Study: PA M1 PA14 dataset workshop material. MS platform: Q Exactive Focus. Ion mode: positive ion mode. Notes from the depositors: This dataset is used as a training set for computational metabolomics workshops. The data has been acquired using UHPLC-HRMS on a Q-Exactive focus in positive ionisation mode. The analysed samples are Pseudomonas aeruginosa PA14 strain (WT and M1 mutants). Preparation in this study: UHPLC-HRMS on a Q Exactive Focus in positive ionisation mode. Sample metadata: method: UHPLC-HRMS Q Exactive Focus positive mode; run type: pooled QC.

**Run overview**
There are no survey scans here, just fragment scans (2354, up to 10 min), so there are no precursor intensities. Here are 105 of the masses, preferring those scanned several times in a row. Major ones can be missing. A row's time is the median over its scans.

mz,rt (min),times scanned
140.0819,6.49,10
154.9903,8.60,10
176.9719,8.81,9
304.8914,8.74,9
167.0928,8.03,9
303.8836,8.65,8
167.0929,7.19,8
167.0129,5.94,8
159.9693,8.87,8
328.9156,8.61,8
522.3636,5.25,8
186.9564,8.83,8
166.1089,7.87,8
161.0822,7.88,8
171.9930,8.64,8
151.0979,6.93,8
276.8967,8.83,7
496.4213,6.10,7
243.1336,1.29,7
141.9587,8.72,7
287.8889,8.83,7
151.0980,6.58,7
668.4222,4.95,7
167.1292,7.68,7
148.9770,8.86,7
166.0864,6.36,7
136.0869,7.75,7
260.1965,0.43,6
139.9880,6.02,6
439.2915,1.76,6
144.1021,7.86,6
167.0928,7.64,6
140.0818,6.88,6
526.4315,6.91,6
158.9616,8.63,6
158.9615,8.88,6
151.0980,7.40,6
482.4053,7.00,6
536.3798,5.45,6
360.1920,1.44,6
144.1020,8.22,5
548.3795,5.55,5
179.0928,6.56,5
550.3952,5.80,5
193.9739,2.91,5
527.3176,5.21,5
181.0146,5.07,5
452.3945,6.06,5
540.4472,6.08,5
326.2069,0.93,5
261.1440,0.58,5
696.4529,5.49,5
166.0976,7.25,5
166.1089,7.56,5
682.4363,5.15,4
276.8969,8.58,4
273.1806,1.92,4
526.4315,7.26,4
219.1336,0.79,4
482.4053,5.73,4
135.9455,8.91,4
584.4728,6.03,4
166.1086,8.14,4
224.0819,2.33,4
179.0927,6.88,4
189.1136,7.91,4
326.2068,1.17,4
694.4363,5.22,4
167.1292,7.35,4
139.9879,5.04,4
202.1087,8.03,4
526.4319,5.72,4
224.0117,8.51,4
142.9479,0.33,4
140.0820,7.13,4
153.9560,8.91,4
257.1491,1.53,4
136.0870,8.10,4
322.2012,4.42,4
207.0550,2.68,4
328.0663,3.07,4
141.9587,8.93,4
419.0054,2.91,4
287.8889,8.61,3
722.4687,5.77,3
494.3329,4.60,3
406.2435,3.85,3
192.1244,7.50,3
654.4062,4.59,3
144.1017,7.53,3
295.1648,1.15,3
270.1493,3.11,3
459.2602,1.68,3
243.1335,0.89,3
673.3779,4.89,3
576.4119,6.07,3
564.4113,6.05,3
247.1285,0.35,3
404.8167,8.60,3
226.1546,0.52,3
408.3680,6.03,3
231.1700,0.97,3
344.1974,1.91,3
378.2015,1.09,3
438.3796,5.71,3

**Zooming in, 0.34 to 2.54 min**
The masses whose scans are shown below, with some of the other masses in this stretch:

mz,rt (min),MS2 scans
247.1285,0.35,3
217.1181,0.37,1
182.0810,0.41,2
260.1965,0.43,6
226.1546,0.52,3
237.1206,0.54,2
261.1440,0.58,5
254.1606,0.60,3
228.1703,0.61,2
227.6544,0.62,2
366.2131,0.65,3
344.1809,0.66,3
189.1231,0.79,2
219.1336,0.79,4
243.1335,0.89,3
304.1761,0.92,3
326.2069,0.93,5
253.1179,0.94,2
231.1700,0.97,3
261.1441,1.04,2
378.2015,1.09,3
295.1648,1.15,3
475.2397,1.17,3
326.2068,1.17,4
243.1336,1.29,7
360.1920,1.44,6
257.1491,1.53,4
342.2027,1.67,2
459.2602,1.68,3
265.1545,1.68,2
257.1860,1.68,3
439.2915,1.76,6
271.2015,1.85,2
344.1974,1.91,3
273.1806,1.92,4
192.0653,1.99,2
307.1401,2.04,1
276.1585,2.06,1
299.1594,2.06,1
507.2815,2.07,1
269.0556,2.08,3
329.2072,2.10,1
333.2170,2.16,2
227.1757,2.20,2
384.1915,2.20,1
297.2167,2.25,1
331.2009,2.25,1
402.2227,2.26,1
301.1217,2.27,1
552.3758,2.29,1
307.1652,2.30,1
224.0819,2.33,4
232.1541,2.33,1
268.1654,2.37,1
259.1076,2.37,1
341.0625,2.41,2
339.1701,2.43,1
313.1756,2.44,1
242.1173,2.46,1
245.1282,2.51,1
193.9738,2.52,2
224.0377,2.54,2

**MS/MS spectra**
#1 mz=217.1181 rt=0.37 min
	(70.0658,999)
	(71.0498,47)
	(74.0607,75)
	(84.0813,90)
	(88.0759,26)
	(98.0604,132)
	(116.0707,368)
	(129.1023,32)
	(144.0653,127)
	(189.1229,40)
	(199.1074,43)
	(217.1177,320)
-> Level 3: related to the [M+H]+ ion of H-Pro-Val-OH, CC(C)C(NC(=O)C1CCCN1)C(=O)O, with +O -CH2 (+1.9793 Da). So [M+H]+ of C9H16N2O4. The link is tentative.
Peak formulas, by exact mass:
- 217.1177 = C9H17N2O4+ precursor
- 189.1229 = C8H17N2O3+ (CO lost)
- 129.1023 = C6H13N2O+ (C3H4O3 lost)
- 116.0707 = C5H10NO2+ (C4H7NO2 lost)
- 88.0759 = C4H10NO+ (C5H7NO3 lost)
- 84.0813 = C5H10N+ (C4H7NO4 lost)
- 74.0607 = C3H8NO+ (C6H9NO3 lost)
- 71.0498 = C4H7O+ (C5H10N2O3 lost)
- 70.0658 = C4H8N+ (C5H9NO4 lost)

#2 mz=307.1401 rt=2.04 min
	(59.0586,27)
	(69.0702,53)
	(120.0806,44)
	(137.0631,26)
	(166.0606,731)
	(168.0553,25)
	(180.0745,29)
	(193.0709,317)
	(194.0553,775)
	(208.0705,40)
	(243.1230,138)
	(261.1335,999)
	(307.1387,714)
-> Likely formula C14H18N4O4 ([M+H]+, ion C14H19N4O4+). Likely class: Carboxylic acids and derivatives.
Peak formulas, by exact mass:
- 307.1387 = C14H19N4O4+ precursor
- 261.1335 = C13H17N4O2+ (CH2O2 lost)
- 243.1230 = C13H15N4O+ (CH2O2 + H2O lost)
- 194.0553 = C8H8N3O3+ (C6H11NO lost)
- 166.0606 = C7H8N3O2+ (C7H11NO2 lost)
- 120.0806 = C8H10N+ (C6H9N3O4 lost)
- 69.0702 = C5H9+
Structure candidates for C14H18N4O4 [M+H]+, most likely first:
- CCC(C)C(NC(=O)c1cc(C)c2c(=O)[nH][nH]c2n1)C(=O)O (in silico): 14%
- other: 86%

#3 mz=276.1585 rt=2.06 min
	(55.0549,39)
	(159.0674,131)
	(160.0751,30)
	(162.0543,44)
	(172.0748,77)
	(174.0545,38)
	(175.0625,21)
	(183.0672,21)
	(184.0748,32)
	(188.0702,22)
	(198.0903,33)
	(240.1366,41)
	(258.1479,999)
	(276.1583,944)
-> Likely formula C16H21NO3 ([M+H]+, ion C16H22NO3+). Likely class: Quinolines and derivatives.
Peak formulas, by exact mass:
- 276.1583 = C16H22NO3+ precursor
- 258.1479 = C16H20NO2+ (H2O lost)
- 172.0748 = C11H10NO+ (C5H12O2 lost)
- 162.0543 = C9H8NO2+ (C7H14O lost)
- 159.0674 = C10H9NO+•

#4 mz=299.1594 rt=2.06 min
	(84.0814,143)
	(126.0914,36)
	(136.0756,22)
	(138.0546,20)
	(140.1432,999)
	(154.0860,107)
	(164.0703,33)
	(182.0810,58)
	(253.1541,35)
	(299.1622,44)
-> C14H23N2O5+ fits the precursor's mass; [M+H]+ of C14H22N2O5. Structure not assigned.
Peak formulas, by exact mass:
- 299.1622 = C14H23N2O5+ precursor
- 182.0810 = C9H12NO3+ (C5H11NO2 lost)
- 154.0860 = C8H12NO2+ (C6H11NO3 lost)
- 140.1432 = C9H18N+ (C5H5NO5 lost)
- 84.0814 = C5H10N+

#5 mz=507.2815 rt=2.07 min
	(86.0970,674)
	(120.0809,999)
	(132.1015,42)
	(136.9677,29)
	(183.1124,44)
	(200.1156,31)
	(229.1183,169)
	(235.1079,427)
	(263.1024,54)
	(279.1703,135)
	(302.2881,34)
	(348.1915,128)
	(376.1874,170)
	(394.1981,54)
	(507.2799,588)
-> Likely formula C25H38N4O7 ([M+H]+, ion C25H39N4O7+). Likely class: Polypeptides.
Peak formulas, by exact mass:
- 507.2799 = C25H39N4O7+ precursor
- 394.1981 = C19H28N3O6+ (C6H11NO lost)
- 376.1874 = C19H26N3O5+ (C6H13NO2 lost)
- 348.1915 = C18H26N3O4+ (C7H13NO3 lost)
- 279.1703 = C15H23N2O3+
- 263.1024 = C13H15N2O4+
- 235.1079 = C12H15N2O3+
- 229.1183 = C10H17N2O4+
- 183.1124 = C9H15N2O2+
- 132.1015 = C6H14NO2+
- 120.0809 = C8H10N+
- 86.0970 = C5H12N+

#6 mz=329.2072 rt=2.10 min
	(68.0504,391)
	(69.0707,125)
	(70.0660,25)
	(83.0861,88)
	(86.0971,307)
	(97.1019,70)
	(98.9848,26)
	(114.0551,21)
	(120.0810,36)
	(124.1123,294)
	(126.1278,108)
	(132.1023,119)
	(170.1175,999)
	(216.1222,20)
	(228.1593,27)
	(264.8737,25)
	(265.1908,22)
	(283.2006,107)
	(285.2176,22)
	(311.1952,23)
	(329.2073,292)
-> Likely formula C16H28N2O5 ([M+H]+, ion C16H29N2O5+). Likely class: Carboxylic acids and derivatives.
Peak formulas, by exact mass:
- 329.2073 = C16H29N2O5+ precursor
- 283.2006 = C15H27N2O3+ (CH2O2 lost)
- 170.1175 = C9H16NO2+ (C7H13NO3 lost)
- 132.1023 = C6H14NO2+ (C10H15NO3 lost)
- 126.1278 = C8H16N+
- 124.1123 = C8H14N+
- 97.1019 = C7H13+
- 86.0971 = C5H12N+
- 83.0861 = C6H11+
- 69.0707 = C5H9+
- 68.0504 = C4H6N+

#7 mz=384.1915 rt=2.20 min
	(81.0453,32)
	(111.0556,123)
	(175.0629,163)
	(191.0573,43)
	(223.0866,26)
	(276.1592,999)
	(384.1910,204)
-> Best ion formula, uncertain: C21H26N3O4+.
Peak formulas, by exact mass:
- 384.1910 = C21H26N3O4+ precursor
- 276.1592 = C16H22NO3+ (C5H4N2O lost)
- 175.0629 = C10H9NO2+•
- 111.0556 = C5H7N2O+

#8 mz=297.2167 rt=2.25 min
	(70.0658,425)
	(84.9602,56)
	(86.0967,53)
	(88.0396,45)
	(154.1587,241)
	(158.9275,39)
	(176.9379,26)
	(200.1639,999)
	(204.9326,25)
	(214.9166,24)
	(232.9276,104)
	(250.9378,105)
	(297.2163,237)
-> The ion is C16H29N2O3+. Likely class: Carboxylic acids and derivatives.
Peak formulas, by exact mass:
- 297.2163 = C16H29N2O3+ precursor
- 200.1639 = C11H22NO2+ (C5H7NO lost)
- 154.1587 = C10H20N+ (C6H9NO3 lost)
- 88.0396 = C3H6NO2+
- 86.0967 = C5H12N+
- 70.0658 = C4H8N+

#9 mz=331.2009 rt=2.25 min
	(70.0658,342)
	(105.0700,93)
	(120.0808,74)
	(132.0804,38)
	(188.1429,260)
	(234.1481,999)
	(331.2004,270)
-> The ion is C19H27N2O3+. Likely class: Carboxylic acids and derivatives.
Peak formulas, by exact mass:
- 331.2004 = C19H27N2O3+ precursor
- 234.1481 = C14H20NO2+ (C5H7NO lost)
- 188.1429 = C13H18N+ (C6H9NO3 lost)
- 120.0808 = C8H10N+
- 105.0700 = C8H9+
- 70.0658 = C4H8N+

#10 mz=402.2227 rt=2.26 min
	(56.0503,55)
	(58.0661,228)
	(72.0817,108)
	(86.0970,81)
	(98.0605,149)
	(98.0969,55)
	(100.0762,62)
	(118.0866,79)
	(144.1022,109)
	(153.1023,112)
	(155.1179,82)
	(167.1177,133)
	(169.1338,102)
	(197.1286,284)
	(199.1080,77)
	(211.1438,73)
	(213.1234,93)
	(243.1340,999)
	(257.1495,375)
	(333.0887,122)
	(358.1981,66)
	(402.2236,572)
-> Likely formula C18H31N3O7 ([M+H]+, ion C18H32N3O7+). Likely class: Carboxylic acids and derivatives.
Peak formulas, by exact mass:
- 402.2236 = C18H32N3O7+ precursor
- 358.1981 = C16H28N3O6+ (C2H4O lost)
- 257.1495 = C12H21N2O4+ (C6H11NO3 lost)
- 243.1340 = C11H19N2O4+ (C7H13NO3 lost)
- 213.1234 = C10H17N2O3+ (C8H15NO4 lost)
- 211.1438 = C11H19N2O2+ (C7H13NO5 lost)
- 199.1080 = C9H15N2O3+
- 197.1286 = C10H17N2O2+
- 169.1338 = C9H17N2O+
- 167.1177 = C9H15N2O+
- 155.1179 = C8H15N2O+
- 153.1023 = C8H13N2O+
- 144.1022 = C7H14NO2+
- 118.0866 = C5H12NO2+
- 100.0762 = C5H10NO+
- 98.0969 = C6H12N+
- 98.0605 = C5H8NO+
- 86.0970 = C5H12N+
- 72.0817 = C4H10N+
- 58.0661 = C3H8N+
- 56.0503 = C3H6N+

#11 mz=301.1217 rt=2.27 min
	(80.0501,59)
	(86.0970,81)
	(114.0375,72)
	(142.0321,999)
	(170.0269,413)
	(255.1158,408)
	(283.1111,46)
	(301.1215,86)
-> Likely formula C13H20N2O4S ([M+H]+, ion C13H21N2O4S+). Likely class: Carboxylic acids and derivatives.
Peak formulas, by exact mass:
- 301.1215 = C13H21N2O4S+ precursor
- 283.1111 = C13H19N2O3S+ (H2O lost)
- 255.1158 = C12H19N2O2S+ (CH2O2 lost)
- 170.0269 = C7H8NO2S+ (C6H13NO2 lost)
- 142.0321 = C6H8NOS+ (C7H13NO3 lost)
- 114.0375 = C5H8NS+ (C8H13NO4 lost)
- 86.0970 = C5H12N+
- 80.0501 = C5H6N+

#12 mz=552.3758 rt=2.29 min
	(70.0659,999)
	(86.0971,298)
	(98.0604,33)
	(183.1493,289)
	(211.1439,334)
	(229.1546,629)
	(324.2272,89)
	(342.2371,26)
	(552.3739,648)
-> Likely formula C28H49N5O6 ([M+H]+, ion C28H50N5O6+). Likely class: Carboxylic acids and derivatives.
Peak formulas, by exact mass:
- 552.3739 = C28H50N5O6+ precursor
- 324.2272 = C17H30N3O3+
- 229.1546 = C11H21N2O3+
- 211.1439 = C11H19N2O2+
- 183.1493 = C10H19N2O+
- 86.0971 = C5H12N+
- 70.0659 = C4H8N+
Structure candidates for C28H49N5O6 [M+H]+, most likely first:
- CC(C)CC(N)C(=O)N1CCCC1C(=O)NC(CC(C)C)C(=O)N1CCCC1C(=O)NC(CC(C)C)C(=O)O: 22%
- CCC(C)C(N)C(=O)N1CCCC1C(=O)NC(C(=O)N1CCCC1C(=O)NC(C(=O)O)C(C)CC)C(C)CC (in silico): 14%
- other: 64%

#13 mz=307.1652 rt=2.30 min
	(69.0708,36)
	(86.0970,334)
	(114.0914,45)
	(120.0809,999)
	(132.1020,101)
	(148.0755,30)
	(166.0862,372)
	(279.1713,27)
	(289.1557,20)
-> Likely formula C16H22N2O4 ([M+H]+, ion C16H23N2O4+). Likely class: Carboxylic acids and derivatives.
Peak formulas, by exact mass:
- 166.0862 = C9H12NO2+ (C7H11NO2 lost)
- 132.1020 = C6H14NO2+ (C10H9NO2 lost)
- 120.0809 = C8H10N+ (C8H13NO4 lost)
- 114.0914 = C6H12NO+ (C10H11NO3 lost)
- 86.0970 = C5H12N+

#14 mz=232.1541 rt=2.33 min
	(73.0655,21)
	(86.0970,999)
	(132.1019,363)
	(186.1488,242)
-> The ion is C11H22NO4+. Likely class: Carboxylic acids and derivatives.
Peak formulas, by exact mass:
- 186.1488 = C10H20NO2+ (CH2O2 lost)
- 132.1019 = C6H14NO2+ (C5H8O2 lost)
- 86.0970 = C5H12N+ (C6H10O4 lost)

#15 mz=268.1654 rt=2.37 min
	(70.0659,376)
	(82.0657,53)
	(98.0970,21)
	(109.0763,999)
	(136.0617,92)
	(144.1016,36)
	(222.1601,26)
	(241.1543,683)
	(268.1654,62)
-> Likely formula C13H21N3O3 ([M+H]+, ion C13H22N3O3+). Likely class: Carboxylic acids and derivatives.
Peak formulas, by exact mass:
- 268.1654 = C13H22N3O3+ precursor
- 241.1543 = C12H21N2O3+ (HCN lost)
- 109.0763 = C6H9N2+ (C7H13NO3 lost)
- 82.0657 = C5H8N+ (C8H14N2O3 lost)
- 70.0659 = C4H8N+ (C9H14N2O3 lost)
Structure candidates for C13H21N3O3 [M+H]+, most likely first:
- CC(C)CC(NC(=O)C1CCCN1CC#N)C(=O)O (in silico): 13%
- other: 87%

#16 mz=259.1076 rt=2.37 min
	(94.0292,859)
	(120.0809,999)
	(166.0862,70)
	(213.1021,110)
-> Likely formula C14H14N2O3 ([M+H]+, ion C14H15N2O3+). Likely class: Carboxylic acids and derivatives.
Peak formulas, by exact mass:
- 213.1021 = C13H13N2O+ (CH2O2 lost)
- 166.0862 = C9H12NO2+ (C5H3NO lost)
- 120.0809 = C8H10N+ (C6H5NO3 lost)
- 94.0292 = C5H4NO+ (C9H11NO2 lost)
Structure candidates for C14H14N2O3 [M+H]+, most likely first:
- 3-phenyl-2-(1H-pyrrole-2-carbonylamino)propanoic acid, O=C(NC(Cc1ccccc1)C(=O)O)c1ccc[nH]1 (in silico): 22%
- other: 78%

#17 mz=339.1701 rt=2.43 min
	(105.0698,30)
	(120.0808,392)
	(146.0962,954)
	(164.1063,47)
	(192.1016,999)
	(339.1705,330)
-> The ion is C20H23N2O3+. Likely class: Carboxylic acids and derivatives.
Peak formulas, by exact mass:
- 339.1705 = C20H23N2O3+ precursor
- 192.1016 = C11H14NO2+ (C9H9NO lost)
- 164.1063 = C10H14NO+ (C10H9NO2 lost)
- 146.0962 = C10H12N+ (C10H11NO3 lost)
- 120.0808 = C8H10N+
Structure candidates for C20H22N2O3 [M+H]+, most likely first:
- CC(NC(Cc1ccccc1)C(=O)O)C(=O)N1CCc2ccccc21 (in silico): 13%
- other: 87%

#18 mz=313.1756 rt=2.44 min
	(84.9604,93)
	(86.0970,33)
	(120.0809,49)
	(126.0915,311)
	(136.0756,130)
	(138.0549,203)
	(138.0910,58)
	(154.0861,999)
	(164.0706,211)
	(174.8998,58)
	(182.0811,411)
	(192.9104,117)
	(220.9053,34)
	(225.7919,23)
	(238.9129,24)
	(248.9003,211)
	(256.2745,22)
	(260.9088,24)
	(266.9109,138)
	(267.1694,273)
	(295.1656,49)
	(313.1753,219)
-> Likely formula C15H24N2O5 ([M+H]+, ion C15H25N2O5+). Likely class: Carboxylic acids and derivatives.
Peak formulas, by exact mass:
- 313.1753 = C15H25N2O5+ precursor
- 295.1656 = C15H23N2O4+ (H2O lost)
- 267.1694 = C14H23N2O3+ (CH2O2 lost)
- 182.0811 = C9H12NO3+ (C6H13NO2 lost)
- 164.0706 = C9H10NO2+ (C6H15NO3 lost)
- 154.0861 = C8H12NO2+ (C7H13NO3 lost)
- 138.0910 = C8H12NO+ (C7H13NO4 lost)
- 138.0549 = C7H8NO2+ (C8H17NO3 lost)
- 136.0756 = C8H10NO+ (C7H15NO4 lost)
- 126.0915 = C7H12NO+ (C8H13NO4 lost)
- 120.0809 = C8H10N+ (C7H15NO5 lost)

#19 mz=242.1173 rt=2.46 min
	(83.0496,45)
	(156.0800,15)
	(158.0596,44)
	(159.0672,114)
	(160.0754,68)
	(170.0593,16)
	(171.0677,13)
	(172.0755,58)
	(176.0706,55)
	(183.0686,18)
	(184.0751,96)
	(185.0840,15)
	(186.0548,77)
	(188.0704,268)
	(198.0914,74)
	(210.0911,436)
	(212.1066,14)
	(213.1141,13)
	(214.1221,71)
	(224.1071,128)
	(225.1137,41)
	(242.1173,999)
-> The ion is C15H16NO2+.
Peak formulas, by exact mass:
- 242.1173 = C15H16NO2+ precursor
- 224.1071 = C15H14NO+ (H2O lost)
- 214.1221 = C14H16NO+ (CO lost)
- 210.0911 = C14H12NO+ (CH4O lost)
- 198.0914 = C13H12NO+ (C2H4O lost)
- 188.0704 = C11H10NO2+ (C4H6 lost)
- 186.0548 = C11H8NO2+ (C4H8 lost)
- 184.0751 = C12H10NO+ (C3H6O lost)
- 176.0706 = C10H10NO2+ (C5H6 lost)
- 172.0755 = C11H10NO+ (C4H6O lost)
- 160.0754 = C10H10NO+ (C5H6O lost)
- 159.0672 = C10H9NO+•
- 158.0596 = C10H8NO+ (C5H8O lost)
- 83.0496 = C5H7O+ (C10H9NO lost)

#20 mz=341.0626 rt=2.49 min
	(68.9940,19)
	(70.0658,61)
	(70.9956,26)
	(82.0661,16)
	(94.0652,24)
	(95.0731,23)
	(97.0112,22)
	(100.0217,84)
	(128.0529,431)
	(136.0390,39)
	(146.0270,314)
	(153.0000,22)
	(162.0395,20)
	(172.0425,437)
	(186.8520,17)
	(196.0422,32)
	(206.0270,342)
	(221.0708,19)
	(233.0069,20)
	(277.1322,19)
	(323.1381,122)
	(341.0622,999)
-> Likely formula C14H16N2O4S2 ([M+H]+, ion C14H17N2O4S2+). Likely class: Carboxylic acids and derivatives.
Peak formulas, by exact mass:
- 341.0622 = C14H17N2O4S2+ precursor
- 221.0708 = C14H9N2O+
- 206.0270 = C10H8NO2S+ (C4H9NO2S lost)
- 196.0422 = C9H10NO2S+ (C5H7NO2S lost)
- 172.0425 = C7H10NO2S+ (C7H7NO2S lost)
- 153.0000 = C7H5O2S+ (C7H12N2O2S lost)
- 146.0270 = C5H8NO2S+ (C9H9NO2S lost)
- 136.0390 = C7H6NO2+
- 128.0529 = C6H10NS+
- 100.0217 = C4H6NS+
- 97.0112 = C5H5S+
- 94.0652 = C6H8N+
- 70.9956 = C3H3S+
- 70.0658 = C4H8N+

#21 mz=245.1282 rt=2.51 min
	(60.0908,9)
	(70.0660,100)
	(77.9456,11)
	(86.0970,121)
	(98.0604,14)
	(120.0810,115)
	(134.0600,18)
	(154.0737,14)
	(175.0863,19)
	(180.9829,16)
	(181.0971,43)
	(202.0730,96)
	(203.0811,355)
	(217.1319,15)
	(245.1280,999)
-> The ion is C14H17N2O2+. Likely class: Carboxylic acids and derivatives.
Peak formulas, by exact mass:
- 245.1280 = C14H17N2O2+ precursor
- 203.0811 = C11H11N2O2+ (C3H6 lost)
- 202.0730 = C11H10N2O2+•
- 181.0971 = C9H13N2O2+ (C5H4 lost)
- 175.0863 = C10H11N2O+ (C4H6O lost)
- 134.0600 = C8H8NO+ (C6H9NO lost)
- 120.0810 = C8H10N+ (C6H7NO2 lost)
- 86.0970 = C5H12N+ (C9H5NO2 lost)
- 70.0660 = C4H8N+ (C10H9NO2 lost)

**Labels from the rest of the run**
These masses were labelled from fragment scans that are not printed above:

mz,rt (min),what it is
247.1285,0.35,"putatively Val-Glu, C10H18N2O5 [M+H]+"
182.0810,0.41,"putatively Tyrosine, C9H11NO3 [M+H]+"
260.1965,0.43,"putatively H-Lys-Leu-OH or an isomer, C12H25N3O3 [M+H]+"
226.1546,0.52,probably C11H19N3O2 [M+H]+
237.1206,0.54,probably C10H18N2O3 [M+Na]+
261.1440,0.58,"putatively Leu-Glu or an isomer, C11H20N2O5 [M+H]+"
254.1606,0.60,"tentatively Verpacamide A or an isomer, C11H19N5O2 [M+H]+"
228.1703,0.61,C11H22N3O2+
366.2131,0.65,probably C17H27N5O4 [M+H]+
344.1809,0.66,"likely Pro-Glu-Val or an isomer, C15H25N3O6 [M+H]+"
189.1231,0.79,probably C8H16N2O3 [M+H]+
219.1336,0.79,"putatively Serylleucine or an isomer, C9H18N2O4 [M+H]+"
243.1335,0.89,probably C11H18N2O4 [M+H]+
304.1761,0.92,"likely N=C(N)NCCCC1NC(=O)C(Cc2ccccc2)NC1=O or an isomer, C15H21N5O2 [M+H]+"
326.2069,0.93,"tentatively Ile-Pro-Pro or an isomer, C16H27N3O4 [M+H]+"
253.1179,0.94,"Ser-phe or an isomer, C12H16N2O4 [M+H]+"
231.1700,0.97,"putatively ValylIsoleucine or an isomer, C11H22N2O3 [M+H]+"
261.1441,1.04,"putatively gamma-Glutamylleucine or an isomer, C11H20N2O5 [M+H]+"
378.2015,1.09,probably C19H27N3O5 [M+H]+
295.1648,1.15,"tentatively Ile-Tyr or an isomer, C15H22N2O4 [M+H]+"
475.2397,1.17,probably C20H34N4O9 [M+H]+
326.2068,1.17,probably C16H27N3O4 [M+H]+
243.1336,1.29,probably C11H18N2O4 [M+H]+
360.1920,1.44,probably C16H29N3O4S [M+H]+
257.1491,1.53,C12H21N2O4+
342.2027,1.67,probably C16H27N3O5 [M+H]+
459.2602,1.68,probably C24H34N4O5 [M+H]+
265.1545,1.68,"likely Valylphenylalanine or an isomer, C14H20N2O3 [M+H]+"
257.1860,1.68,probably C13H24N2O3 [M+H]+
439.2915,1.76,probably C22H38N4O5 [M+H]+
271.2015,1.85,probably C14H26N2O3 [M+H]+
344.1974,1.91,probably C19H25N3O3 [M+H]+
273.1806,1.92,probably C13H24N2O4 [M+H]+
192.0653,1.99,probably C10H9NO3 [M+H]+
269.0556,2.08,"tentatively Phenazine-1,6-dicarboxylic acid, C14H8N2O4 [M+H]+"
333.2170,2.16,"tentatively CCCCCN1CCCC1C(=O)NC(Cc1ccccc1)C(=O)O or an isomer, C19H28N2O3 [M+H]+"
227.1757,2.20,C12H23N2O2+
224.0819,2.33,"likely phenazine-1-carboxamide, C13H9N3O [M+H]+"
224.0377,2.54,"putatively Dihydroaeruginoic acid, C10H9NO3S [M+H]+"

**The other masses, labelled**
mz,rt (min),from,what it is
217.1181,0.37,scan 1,probably C9H16N2O4 [M+H]+
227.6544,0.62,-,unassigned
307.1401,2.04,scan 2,probably C14H18N4O4 [M+H]+
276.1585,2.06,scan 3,probably C16H21NO3 [M+H]+
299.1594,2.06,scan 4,probably C14H22N2O5 [M+H]+
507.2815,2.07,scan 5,probably C25H38N4O7 [M+H]+
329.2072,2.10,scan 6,probably C16H28N2O5 [M+H]+
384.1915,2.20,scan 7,tentatively C21H26N3O4+
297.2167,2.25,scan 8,C16H29N2O3+
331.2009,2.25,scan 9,C19H27N2O3+
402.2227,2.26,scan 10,probably C18H31N3O7 [M+H]+
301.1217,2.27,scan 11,probably C13H20N2O4S [M+H]+
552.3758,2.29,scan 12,probably C28H49N5O6 [M+H]+
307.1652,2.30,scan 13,probably C16H22N2O4 [M+H]+
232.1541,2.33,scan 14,C11H22NO4+
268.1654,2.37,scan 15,probably C13H21N3O3 [M+H]+
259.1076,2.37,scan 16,probably C14H14N2O3 [M+H]+
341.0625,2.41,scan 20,probably C14H16N2O4S2 [M+H]+
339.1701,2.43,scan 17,C20H23N2O3+
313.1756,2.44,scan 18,probably C15H24N2O5 [M+H]+
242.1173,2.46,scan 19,C15H16NO2+
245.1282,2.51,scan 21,C14H17N2O2+
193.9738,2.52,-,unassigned